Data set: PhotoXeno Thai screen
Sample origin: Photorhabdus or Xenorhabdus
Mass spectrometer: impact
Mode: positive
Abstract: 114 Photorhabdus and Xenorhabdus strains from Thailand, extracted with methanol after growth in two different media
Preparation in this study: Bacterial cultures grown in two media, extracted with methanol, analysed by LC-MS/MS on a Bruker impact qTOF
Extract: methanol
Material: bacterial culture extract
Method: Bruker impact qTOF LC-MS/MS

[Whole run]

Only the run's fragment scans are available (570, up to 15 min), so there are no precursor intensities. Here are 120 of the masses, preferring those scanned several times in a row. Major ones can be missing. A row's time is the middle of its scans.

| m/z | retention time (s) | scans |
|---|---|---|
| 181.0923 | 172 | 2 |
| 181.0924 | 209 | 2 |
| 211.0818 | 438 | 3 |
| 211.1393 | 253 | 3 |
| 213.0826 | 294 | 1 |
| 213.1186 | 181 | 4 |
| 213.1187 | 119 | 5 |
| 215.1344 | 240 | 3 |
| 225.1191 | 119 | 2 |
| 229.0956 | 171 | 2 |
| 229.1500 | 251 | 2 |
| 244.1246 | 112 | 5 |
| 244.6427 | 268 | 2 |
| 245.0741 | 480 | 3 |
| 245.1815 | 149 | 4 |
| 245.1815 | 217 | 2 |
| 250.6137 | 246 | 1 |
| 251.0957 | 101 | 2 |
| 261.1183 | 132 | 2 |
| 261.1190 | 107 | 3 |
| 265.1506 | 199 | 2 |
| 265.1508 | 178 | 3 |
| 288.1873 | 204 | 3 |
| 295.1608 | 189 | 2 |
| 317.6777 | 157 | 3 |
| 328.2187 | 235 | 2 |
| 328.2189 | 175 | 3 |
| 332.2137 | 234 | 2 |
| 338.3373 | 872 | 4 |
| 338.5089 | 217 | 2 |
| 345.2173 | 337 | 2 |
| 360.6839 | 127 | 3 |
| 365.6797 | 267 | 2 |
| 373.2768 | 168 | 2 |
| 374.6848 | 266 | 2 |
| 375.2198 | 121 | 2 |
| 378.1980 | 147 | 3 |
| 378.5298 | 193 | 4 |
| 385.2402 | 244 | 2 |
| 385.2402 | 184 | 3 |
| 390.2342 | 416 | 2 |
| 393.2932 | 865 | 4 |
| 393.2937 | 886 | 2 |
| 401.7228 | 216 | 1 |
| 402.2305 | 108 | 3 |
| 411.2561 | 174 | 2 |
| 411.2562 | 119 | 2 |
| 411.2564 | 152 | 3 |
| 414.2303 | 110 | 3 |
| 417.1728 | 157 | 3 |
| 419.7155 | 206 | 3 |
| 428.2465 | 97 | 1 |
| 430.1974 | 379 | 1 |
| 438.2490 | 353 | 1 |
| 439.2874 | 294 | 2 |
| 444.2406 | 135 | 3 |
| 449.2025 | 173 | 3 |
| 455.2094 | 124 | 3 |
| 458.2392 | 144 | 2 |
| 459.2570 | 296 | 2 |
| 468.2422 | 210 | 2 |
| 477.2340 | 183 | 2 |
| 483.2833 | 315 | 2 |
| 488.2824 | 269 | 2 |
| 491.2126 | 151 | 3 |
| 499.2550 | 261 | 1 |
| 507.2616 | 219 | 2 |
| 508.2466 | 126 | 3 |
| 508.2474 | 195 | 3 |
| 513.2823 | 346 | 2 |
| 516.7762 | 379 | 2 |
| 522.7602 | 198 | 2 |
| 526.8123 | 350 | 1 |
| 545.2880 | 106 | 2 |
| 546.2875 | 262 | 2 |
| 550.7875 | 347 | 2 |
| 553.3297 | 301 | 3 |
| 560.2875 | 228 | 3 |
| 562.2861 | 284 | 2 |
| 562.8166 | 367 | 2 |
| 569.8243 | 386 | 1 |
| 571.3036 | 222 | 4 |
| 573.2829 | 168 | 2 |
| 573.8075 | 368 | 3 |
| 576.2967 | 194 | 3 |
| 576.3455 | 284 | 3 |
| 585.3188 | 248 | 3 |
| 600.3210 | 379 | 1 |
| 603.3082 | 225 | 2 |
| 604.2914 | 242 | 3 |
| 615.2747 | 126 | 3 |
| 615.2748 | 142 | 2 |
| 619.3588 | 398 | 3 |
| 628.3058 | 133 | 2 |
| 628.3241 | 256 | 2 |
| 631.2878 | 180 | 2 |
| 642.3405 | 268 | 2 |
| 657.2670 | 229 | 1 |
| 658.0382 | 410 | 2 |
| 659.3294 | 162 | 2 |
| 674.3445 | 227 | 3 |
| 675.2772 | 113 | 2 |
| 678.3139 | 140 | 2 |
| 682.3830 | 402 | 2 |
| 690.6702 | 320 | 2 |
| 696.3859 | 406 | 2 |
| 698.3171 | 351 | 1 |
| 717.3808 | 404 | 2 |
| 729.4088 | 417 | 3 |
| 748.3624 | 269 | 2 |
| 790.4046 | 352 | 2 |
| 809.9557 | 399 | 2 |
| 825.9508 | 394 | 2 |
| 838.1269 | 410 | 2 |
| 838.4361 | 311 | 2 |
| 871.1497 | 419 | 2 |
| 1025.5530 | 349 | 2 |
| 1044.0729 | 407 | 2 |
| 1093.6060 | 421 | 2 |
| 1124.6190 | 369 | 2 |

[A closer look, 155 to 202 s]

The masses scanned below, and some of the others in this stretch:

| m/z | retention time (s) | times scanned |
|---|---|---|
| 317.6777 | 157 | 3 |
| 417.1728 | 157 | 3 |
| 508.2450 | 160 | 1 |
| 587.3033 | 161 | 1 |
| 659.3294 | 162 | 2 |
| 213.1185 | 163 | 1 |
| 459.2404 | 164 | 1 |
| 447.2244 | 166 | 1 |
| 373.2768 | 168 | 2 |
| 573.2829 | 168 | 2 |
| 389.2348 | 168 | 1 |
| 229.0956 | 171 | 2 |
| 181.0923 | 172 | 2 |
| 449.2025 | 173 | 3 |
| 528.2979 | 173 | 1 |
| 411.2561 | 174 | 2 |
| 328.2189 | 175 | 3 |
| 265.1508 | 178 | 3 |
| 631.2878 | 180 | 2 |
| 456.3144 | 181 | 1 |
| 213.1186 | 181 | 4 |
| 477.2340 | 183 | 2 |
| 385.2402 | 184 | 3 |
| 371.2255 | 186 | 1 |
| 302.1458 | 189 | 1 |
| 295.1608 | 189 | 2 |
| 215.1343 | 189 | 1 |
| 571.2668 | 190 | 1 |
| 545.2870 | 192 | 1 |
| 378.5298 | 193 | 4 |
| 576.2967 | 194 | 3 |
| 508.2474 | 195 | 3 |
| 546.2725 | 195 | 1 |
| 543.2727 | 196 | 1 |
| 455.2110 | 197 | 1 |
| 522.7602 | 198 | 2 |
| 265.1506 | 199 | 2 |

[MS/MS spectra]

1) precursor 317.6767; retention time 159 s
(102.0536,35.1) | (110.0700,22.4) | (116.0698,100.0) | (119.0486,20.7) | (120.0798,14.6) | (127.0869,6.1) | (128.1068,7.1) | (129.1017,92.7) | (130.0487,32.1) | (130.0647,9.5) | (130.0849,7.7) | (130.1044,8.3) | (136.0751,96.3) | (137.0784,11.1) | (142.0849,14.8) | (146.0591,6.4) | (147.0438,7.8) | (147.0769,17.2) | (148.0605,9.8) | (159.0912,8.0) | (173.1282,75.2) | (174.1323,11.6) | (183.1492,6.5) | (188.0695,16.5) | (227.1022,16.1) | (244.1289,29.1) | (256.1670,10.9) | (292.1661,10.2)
Low-mass fragments fit 116.0698 C5H10NO2+, 102.0536 C4H8NO2+.

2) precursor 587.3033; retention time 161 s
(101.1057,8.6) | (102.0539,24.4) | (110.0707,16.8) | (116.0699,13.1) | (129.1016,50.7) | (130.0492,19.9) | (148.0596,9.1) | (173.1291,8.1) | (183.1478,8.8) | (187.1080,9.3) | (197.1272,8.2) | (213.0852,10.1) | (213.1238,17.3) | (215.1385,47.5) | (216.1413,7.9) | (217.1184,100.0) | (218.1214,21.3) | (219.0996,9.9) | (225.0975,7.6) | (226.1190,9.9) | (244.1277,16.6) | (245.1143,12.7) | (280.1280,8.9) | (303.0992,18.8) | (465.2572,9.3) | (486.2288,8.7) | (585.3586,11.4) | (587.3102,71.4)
Low-mass fragments fit 116.0699 C5H10NO2+, 102.0539 C4H8NO2+, 101.1057 C5H13N2+.

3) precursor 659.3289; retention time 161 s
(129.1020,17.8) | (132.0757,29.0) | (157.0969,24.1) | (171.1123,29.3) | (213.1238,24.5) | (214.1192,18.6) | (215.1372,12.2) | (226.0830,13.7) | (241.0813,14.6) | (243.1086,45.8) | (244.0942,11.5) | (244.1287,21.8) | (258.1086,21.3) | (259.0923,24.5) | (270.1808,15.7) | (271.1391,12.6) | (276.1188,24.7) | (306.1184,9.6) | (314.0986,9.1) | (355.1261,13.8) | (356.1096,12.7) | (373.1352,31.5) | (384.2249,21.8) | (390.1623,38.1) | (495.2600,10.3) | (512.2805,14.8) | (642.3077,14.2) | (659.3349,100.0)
Likely formula C27H46N8O11 ([M+H]+, ion C27H47N8O11+).
Annotated peaks:
- 132.0757 C4H10N3O2+
- 157.0969 C7H13N2O2+
- 171.1123 C8H15N2O2+
- 373.1352 C14H21N4O8+
- 642.3077 C27H44N7O11+ (loss of NH3)
- 659.3349 C27H47N8O11+ precursor
Ranked candidates for C27H46N8O11 [M+H]+:
- CCC(C)C(N)C(=O)NCC(=O)NC(C(=O)NC(CC(N)=O)C(=O)NC(CCC(N)=O)C(=O)NC(CCC(=O)O)C(=O)O)C(C)C (in silico): 0.16
- not listed: 0.84

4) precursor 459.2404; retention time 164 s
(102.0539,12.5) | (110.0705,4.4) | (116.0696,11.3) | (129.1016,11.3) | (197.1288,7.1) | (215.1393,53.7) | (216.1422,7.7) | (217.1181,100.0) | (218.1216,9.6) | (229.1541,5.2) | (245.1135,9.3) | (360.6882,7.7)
Likely formula C20H34N4O8 ([M+H]+, ion C20H35N4O8+). Likely class: Polypeptides.
Annotated peaks:
- 102.0539 C4H8NO2+
- 110.0705 C5H8N3+
- 116.0696 C5H10NO2+
- 197.1288 C10H17N2O2+
- 217.1181 C9H17N2O4+
Ranked candidates for C20H34N4O8 [M+H]+:
- CCC(C)C(NC(=O)C(N)CCC(=O)O)C(=O)N1CCCC1C(=O)NC(C(=O)O)C(C)O (in silico): 0.16
- CC(C)CC(NC(=O)C(N)CCC(=O)O)C(=O)N1CCCC1C(=O)NC(C(=O)O)C(C)O (in silico): 0.04
- not listed: 0.80

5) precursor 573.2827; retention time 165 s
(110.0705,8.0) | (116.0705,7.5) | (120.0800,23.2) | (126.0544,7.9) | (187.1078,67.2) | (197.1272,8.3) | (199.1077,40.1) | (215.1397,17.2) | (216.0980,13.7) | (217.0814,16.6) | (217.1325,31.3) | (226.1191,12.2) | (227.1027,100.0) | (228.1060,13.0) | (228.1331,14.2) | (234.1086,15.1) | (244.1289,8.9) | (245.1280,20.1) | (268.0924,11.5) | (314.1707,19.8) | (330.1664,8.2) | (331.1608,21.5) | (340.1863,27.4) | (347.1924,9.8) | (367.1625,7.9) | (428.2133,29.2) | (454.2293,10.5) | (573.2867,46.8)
Likely formula C24H40N6O10 ([M+H]+, ion C24H41N6O10+). A better scan would help confirm this.
Annotated peaks:
- 110.0705 C5H8N3+
- 116.0705 C5H10NO2+
- 126.0544 C6H8NO2+
- 187.1078 C8H15N2O3+
- 197.1272 C10H17N2O2+
- 199.1077 C9H15N2O3+
- 217.1325 C13H17N2O+
- 228.1331 C10H18N3O3+
- 245.1280 C14H17N2O2+
- 454.2293 C20H32N5O7+ (loss of C4H9NO3)
- 573.2867 C24H41N6O10+ precursor

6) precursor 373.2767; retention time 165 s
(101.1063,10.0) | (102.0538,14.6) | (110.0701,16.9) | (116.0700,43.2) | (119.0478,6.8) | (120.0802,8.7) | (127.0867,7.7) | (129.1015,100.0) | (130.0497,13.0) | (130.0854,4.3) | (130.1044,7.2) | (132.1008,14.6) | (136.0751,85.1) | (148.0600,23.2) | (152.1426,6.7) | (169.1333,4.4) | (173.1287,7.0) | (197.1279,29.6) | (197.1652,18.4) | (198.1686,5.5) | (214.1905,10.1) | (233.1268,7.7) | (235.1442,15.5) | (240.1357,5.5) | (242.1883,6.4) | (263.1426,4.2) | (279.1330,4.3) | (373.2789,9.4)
Low-mass fragments fit 116.0700 C5H10NO2+, 102.0538 C4H8NO2+, 101.1063 C5H13N2+.

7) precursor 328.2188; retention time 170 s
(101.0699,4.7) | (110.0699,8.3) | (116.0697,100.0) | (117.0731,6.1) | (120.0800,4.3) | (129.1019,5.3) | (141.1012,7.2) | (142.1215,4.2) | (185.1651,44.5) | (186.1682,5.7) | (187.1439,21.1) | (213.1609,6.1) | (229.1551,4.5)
Likely formula C16H29N3O4 ([M+H]+, ion C16H30N3O4+). Likely class: Carboxylic acids and derivatives.
Annotated peaks:
- 101.0699 C4H9N2O+
- 110.0699 C5H8N3+
- 116.0697 C5H10NO2+
- 141.1012 C7H13N2O+ (loss of C9H17NO3)
- 142.1215 C8H16NO+ (loss of C8H14N2O3)
- 185.1651 C10H21N2O+ (loss of C6H9NO3)
- 187.1439 C9H19N2O2+ (loss of C7H11NO2)
- 213.1609 C11H21N2O2+ (loss of C5H9NO2)
Ranked candidates for C16H29N3O4 [M+H]+:
- Val-Leu-Pro, CC(C)CC(NC(=O)C(N)C(C)C)C(=O)N1CCCC1C(=O)O: 0.11
- Val-Ile-Pro, CCC(C)C(NC(=O)C(N)C(C)C)C(=O)N1CCCC1C(=O)O: 0.10
- Ile-Val-Pro, CCC(C)C(N)C(=O)NC(C(=O)N1CCCC1C(=O)O)C(C)C: 0.05
- not listed: 0.74

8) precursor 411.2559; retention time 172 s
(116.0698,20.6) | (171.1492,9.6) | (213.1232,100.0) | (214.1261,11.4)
Likely CC(C)C(N)C(=O)NC(C(=O)N1CCCC1C(=O)N1CCCC1C(=O)O)C(C)C or a close isomer (C20H34N4O5, [M+H]+). Likely class: Polypeptides.
Annotated peaks:
- 116.0698 C5H10NO2+
- 171.1492 C9H19N2O+
- 213.1232 C10H17N2O3+ (loss of C10H18N2O2)

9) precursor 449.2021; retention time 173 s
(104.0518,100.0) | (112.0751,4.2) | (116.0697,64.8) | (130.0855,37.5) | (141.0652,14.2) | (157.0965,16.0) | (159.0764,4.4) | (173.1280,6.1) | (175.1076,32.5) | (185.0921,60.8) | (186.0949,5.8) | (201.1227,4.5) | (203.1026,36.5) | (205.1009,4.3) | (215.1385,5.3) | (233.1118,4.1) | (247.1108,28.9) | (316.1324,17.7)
[M+H]+ of C18H32N4O7S; a weak lead is CSCCC(NC(=O)C(NC(=O)C(N)C(C)O)C(C)O)C(=O)N1CCCC1C(=O)O or something close to it. Likely class: Carboxylic acids and derivatives.
Annotated peaks:
- 104.0518 C4H10NS+
- 112.0751 C6H10NO+
- 116.0697 C5H10NO2+
- 130.0855 C6H12NO2+
- 141.0652 C6H9N2O2+
- 157.0965 C7H13N2O2+
- 159.0764 C6H11N2O3+
- 173.1280 C8H17N2O2+
- 175.1076 C7H15N2O3+
- 185.0921 C8H13N2O3+
- 201.1227 C9H17N2O3+
- 203.1026 C8H15N2O4+
- 316.1324 C13H22N3O4S+ (loss of C5H11NO3)

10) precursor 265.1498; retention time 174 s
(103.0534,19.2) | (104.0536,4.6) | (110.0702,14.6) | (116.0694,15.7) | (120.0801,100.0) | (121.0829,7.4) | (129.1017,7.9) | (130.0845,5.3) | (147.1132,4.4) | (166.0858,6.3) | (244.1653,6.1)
Likely formula C14H20N2O3 ([M+H]+, ion C14H21N2O3+). Likely class: Carboxylic acids and derivatives. A better scan would help confirm this.
Annotated peaks:
- 103.0534 C8H7+ (loss of C6H14N2O3)
- 116.0694 C5H10NO2+ (loss of C9H11NO)
- 130.0845 C6H12NO2+ (loss of C8H9NO)
- 147.1132 C6H15N2O2+ (loss of C8H6O)
- 166.0858 C9H12NO2+ (loss of C5H9NO)

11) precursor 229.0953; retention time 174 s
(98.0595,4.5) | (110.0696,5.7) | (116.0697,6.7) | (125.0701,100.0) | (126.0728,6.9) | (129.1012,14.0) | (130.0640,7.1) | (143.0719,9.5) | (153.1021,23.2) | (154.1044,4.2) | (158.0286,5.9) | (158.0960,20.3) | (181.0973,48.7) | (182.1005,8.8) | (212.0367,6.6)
Formula candidates: C13H13N2O2+, score 0.64. Under C13H13N2O2+: fragments: 158.0960 C11H12N+, 130.0640 C9H8N+, 125.0701 C6H9N2O+, 98.0595 C5H8NO+.

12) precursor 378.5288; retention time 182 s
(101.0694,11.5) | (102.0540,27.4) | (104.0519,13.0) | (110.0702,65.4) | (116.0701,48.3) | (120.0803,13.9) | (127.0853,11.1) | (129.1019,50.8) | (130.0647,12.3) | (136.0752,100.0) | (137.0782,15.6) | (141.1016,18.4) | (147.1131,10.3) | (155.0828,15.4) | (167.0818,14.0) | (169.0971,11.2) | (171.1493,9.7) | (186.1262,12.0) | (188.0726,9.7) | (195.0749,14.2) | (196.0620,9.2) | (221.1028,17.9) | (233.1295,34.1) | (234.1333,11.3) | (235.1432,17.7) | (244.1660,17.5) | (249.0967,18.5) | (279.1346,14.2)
Low-mass fragments fit 116.0701 C5H10NO2+, 102.0540 C4H8NO2+, 101.0694 C4H9N2O+.

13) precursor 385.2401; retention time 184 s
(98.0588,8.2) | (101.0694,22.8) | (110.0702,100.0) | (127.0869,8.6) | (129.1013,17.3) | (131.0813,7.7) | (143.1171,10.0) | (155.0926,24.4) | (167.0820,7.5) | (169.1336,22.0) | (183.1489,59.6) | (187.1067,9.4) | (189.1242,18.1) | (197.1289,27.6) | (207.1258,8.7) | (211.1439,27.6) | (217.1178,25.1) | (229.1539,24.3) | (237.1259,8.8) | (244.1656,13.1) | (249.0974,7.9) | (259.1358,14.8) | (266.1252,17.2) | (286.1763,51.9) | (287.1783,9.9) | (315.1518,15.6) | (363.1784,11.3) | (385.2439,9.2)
Likely formula C18H32N4O5 ([M+H]+, ion C18H33N4O5+). A better scan would help confirm this.
Annotated peaks:
- 98.0588 C5H8NO+
- 101.0694 C4H9N2O+
- 110.0702 C5H8N3+
- 127.0869 C6H11N2O+
- 131.0813 C5H11N2O2+
- 143.1171 C7H15N2O+
- 155.0926 C6H11N4O+
- 167.0820 C8H11N2O2+
- 169.1336 C9H17N2O+
- 187.1067 C8H15N2O3+ (loss of C10H18N2O2)
- 197.1289 C10H17N2O2+ (loss of C8H16N2O3)
- 211.1439 C11H19N2O2+ (loss of C7H14N2O3)
- 217.1178 C9H17N2O4+ (loss of C9H16N2O)
- 259.1358 C10H19N4O4+ (loss of C8H14O)
- 286.1763 C13H24N3O4+ (loss of C5H9NO)
- 385.2439 C18H33N4O5+ precursor

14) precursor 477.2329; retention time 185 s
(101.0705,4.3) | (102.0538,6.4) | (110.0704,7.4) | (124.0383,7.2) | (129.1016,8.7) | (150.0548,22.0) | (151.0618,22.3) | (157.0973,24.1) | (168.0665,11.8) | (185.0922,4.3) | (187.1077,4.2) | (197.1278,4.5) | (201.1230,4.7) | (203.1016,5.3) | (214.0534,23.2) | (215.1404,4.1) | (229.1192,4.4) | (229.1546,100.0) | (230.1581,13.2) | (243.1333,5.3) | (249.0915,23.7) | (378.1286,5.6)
Likely formula C20H36N4O7S ([M+H]+, ion C20H37N4O7S+). Likely class: Polypeptides.
Annotated peaks:
- 101.0705 C4H9N2O+
- 102.0538 C4H8NO2+
- 110.0704 C5H8N3+
- 124.0383 C6H6NO2+
- 150.0548 C8H8NO2+
- 157.0973 C7H13N2O2+
- 185.0922 C8H13N2O3+
- 187.1077 C8H15N2O3+
- 197.1278 C10H17N2O2+
- 201.1230 C9H17N2O3+
- 203.1016 C8H15N2O4+
- 214.0534 C9H12NO3S+
- 243.1333 C11H19N2O4+
- 378.1286 C14H24N3O7S+ (loss of C6H13N)
Ranked candidates for C20H36N4O7S [M+H]+:
- CCC(C)C(NC(=O)C1CCCN1C(=O)C(CCS(C)=O)NC(=O)C(N)C(C)O)C(=O)O (in silico): 0.08
- CC(C)CC(NC(=O)C1CCCN1C(=O)C(CCS(C)=O)NC(=O)C(N)C(C)O)C(=O)O (in silico): 0.03
- not listed: 0.89

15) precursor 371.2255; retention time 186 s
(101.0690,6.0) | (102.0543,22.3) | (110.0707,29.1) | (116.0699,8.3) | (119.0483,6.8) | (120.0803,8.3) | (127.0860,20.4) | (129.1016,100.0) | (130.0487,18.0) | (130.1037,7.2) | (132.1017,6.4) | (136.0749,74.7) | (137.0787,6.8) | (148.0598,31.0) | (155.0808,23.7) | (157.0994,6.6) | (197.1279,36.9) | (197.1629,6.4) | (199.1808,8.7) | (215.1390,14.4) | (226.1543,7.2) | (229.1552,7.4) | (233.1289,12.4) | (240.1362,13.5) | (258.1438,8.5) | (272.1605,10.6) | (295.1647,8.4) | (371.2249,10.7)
Low-mass fragments fit 116.0699 C5H10NO2+, 102.0543 C4H8NO2+, 101.0690 C4H9N2O+.

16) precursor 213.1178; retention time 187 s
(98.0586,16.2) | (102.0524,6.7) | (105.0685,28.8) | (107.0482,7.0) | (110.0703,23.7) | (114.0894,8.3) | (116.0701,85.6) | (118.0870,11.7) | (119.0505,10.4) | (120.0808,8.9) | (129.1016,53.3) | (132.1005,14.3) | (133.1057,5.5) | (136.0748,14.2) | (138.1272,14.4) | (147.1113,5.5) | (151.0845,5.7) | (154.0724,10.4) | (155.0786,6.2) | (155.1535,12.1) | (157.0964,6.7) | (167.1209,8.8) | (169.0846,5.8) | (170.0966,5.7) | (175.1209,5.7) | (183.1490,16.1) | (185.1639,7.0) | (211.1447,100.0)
No annotation.

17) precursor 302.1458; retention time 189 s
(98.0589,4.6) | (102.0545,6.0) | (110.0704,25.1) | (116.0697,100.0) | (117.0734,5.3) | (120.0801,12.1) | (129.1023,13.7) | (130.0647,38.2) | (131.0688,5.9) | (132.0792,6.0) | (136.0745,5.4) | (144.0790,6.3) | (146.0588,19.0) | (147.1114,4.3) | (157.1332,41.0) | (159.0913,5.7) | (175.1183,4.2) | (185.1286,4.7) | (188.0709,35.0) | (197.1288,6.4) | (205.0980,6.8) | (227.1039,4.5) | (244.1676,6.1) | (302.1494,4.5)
Low-mass fragments fit 116.0697 C5H10NO2+, 102.0545 C4H8NO2+.

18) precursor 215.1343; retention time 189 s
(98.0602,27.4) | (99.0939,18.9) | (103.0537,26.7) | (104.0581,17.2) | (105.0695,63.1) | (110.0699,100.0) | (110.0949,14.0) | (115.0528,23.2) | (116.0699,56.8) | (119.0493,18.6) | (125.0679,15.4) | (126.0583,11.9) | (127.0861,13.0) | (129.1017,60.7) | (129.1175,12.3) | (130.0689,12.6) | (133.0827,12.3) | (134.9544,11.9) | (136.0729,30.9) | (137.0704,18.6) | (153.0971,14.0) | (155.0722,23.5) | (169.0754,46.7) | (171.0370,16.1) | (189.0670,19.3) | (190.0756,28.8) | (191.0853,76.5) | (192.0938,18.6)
Unassigned.

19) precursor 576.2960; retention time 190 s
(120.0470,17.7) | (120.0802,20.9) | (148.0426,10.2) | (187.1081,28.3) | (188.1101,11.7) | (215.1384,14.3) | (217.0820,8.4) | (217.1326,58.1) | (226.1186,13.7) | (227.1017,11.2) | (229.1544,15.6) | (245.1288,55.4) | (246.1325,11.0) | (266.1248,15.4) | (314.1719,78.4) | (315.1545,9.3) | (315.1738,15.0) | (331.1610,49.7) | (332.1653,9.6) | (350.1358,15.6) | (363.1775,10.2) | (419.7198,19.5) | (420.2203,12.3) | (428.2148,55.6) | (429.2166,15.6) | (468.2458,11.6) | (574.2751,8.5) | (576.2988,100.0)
Not annotated.

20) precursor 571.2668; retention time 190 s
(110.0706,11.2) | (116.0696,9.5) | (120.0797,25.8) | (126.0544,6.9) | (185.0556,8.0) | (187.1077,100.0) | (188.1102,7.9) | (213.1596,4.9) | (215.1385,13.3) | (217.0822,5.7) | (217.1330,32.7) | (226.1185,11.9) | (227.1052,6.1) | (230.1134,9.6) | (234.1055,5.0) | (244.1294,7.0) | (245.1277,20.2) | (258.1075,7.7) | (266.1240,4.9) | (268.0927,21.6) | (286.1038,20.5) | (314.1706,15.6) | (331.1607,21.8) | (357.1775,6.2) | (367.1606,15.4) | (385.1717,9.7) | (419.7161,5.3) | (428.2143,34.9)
Likely formula C24H38N6O10 ([M+H]+, ion C24H39N6O10+). A better scan would help confirm this.
Annotated peaks:
- 110.0706 C5H8N3+
- 116.0696 C5H10NO2+
- 126.0544 C6H8NO2+
- 187.1077 C8H15N2O3+
- 213.1596 C11H21N2O2+
- 217.1330 C13H17N2O+
- 226.1185 C10H16N3O3+
- 230.1134 C9H16N3O4+
- 234.1055 C8H16N3O5+
- 245.1277 C14H17N2O2+
- 258.1075 C10H16N3O5+

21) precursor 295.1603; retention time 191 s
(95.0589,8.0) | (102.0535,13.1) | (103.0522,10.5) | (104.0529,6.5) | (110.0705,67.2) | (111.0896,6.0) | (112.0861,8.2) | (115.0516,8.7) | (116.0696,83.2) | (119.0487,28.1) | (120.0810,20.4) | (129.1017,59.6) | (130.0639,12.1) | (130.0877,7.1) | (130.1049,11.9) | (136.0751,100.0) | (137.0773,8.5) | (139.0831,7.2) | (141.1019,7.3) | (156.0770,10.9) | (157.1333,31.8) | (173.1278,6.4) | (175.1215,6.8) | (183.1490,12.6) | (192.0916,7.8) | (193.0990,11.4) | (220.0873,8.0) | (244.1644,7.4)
Ion formula probably C15H23N2O4+.
Annotated peaks:
- 95.0589 C5H7N2+
- 102.0535 C4H8NO2+ (loss of C11H15NO2)
- 103.0522 C8H7+ (loss of C7H16N2O4)
- 111.0896 C6H11N2+ (loss of C9H12O4)
- 116.0696 C5H10NO2+ (loss of C10H13NO2)
- 119.0487 C8H7O+ (loss of C7H16N2O3)
- 130.0639 C9H8N+ (loss of C6H15NO4)
- 136.0751 C8H10NO+ (loss of C7H13NO3)
- 141.1019 C7H13N2O+ (loss of C8H10O3)
- 157.1333 C8H17N2O+ (loss of C7H6O3)
- 173.1278 C8H17N2O2+ (loss of C7H6O2)
- 175.1215 C11H15N2+ (loss of C4H8O4)

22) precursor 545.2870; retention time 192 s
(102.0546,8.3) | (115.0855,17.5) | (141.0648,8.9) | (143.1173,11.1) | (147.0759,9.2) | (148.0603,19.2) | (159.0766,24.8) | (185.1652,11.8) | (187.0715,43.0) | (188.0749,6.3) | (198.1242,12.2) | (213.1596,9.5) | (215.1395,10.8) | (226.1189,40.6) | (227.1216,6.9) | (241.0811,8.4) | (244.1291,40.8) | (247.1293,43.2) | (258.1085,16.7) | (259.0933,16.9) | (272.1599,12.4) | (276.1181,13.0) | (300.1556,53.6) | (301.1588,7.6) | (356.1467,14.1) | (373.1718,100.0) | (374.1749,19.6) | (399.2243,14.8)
Low-mass fragments fit 115.0855 C5H11N2O+, 102.0546 C4H8NO2+.

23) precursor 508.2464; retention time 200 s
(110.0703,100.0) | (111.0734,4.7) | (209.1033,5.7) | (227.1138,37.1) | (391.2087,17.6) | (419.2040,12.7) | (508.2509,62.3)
Likely formula C22H33N7O7 ([M+H]+, ion C22H34N7O7+). A better scan would help confirm this.
Annotated peaks:
- 110.0703 C5H8N3+
- 209.1033 C9H13N4O2+
- 391.2087 C18H27N6O4+ (loss of C4H7NO3)
- 508.2509 C22H34N7O7+ precursor
Ranked candidates for C22H33N7O7 [M+H]+:
- CCC(C)C(NC(=O)CNC(=O)C1CCC(=O)N1)C(=O)NC(Cc1cnc[nH]1)C(=O)NC(C)C(=O)O (in silico): 0.17
- not listed: 0.83

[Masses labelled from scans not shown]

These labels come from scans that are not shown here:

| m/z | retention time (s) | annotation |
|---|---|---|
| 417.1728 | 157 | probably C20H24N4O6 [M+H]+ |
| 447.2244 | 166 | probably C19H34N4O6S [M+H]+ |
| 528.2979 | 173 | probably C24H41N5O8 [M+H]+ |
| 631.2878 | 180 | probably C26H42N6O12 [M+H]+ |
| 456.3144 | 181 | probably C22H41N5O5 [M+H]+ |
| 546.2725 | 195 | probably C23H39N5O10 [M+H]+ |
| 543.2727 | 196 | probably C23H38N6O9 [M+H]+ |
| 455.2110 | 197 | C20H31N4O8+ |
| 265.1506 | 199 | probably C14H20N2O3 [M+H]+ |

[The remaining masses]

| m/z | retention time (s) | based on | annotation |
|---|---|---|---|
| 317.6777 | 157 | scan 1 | unassigned |
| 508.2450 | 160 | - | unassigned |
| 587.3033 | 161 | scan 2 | unassigned |
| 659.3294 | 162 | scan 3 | probably C27H46N8O11 [M+H]+ |
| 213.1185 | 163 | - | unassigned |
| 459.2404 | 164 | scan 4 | probably C20H34N4O8 [M+H]+ |
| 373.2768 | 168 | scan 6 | unassigned |
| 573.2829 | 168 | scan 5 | probably C24H40N6O10 [M+H]+ |
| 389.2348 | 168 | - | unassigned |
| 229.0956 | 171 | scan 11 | unassigned |
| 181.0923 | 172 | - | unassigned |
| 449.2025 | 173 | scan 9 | tentatively CSCCC(NC(=O)C(NC(=O)C(N)C(C)O)C(C)O)C(=O)N1CCCC1C(=O)O or an isomer, C18H32N4O7S [M+H]+ |
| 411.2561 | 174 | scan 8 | likely CC(C)C(N)C(=O)NC(C(=O)N1CCCC1C(=O)N1CCCC1C(=O)O)C(C)C or an isomer, C20H34N4O5 [M+H]+ |
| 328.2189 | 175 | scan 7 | probably C16H29N3O4 [M+H]+ |
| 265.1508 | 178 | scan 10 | probably C14H20N2O3 [M+H]+ |
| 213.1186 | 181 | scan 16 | unassigned |
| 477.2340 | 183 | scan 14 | probably C20H36N4O7S [M+H]+ |
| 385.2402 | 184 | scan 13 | probably C18H32N4O5 [M+H]+ |
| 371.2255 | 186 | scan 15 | unassigned |
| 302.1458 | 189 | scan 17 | unassigned |
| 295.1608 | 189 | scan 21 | tentatively C15H23N2O4+ |
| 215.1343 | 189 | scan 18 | unassigned |
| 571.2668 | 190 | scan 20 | probably C24H38N6O10 [M+H]+ |
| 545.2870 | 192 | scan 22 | unassigned |
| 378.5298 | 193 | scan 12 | unassigned |
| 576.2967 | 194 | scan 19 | unassigned |
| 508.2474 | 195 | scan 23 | probably C22H33N7O7 [M+H]+ |
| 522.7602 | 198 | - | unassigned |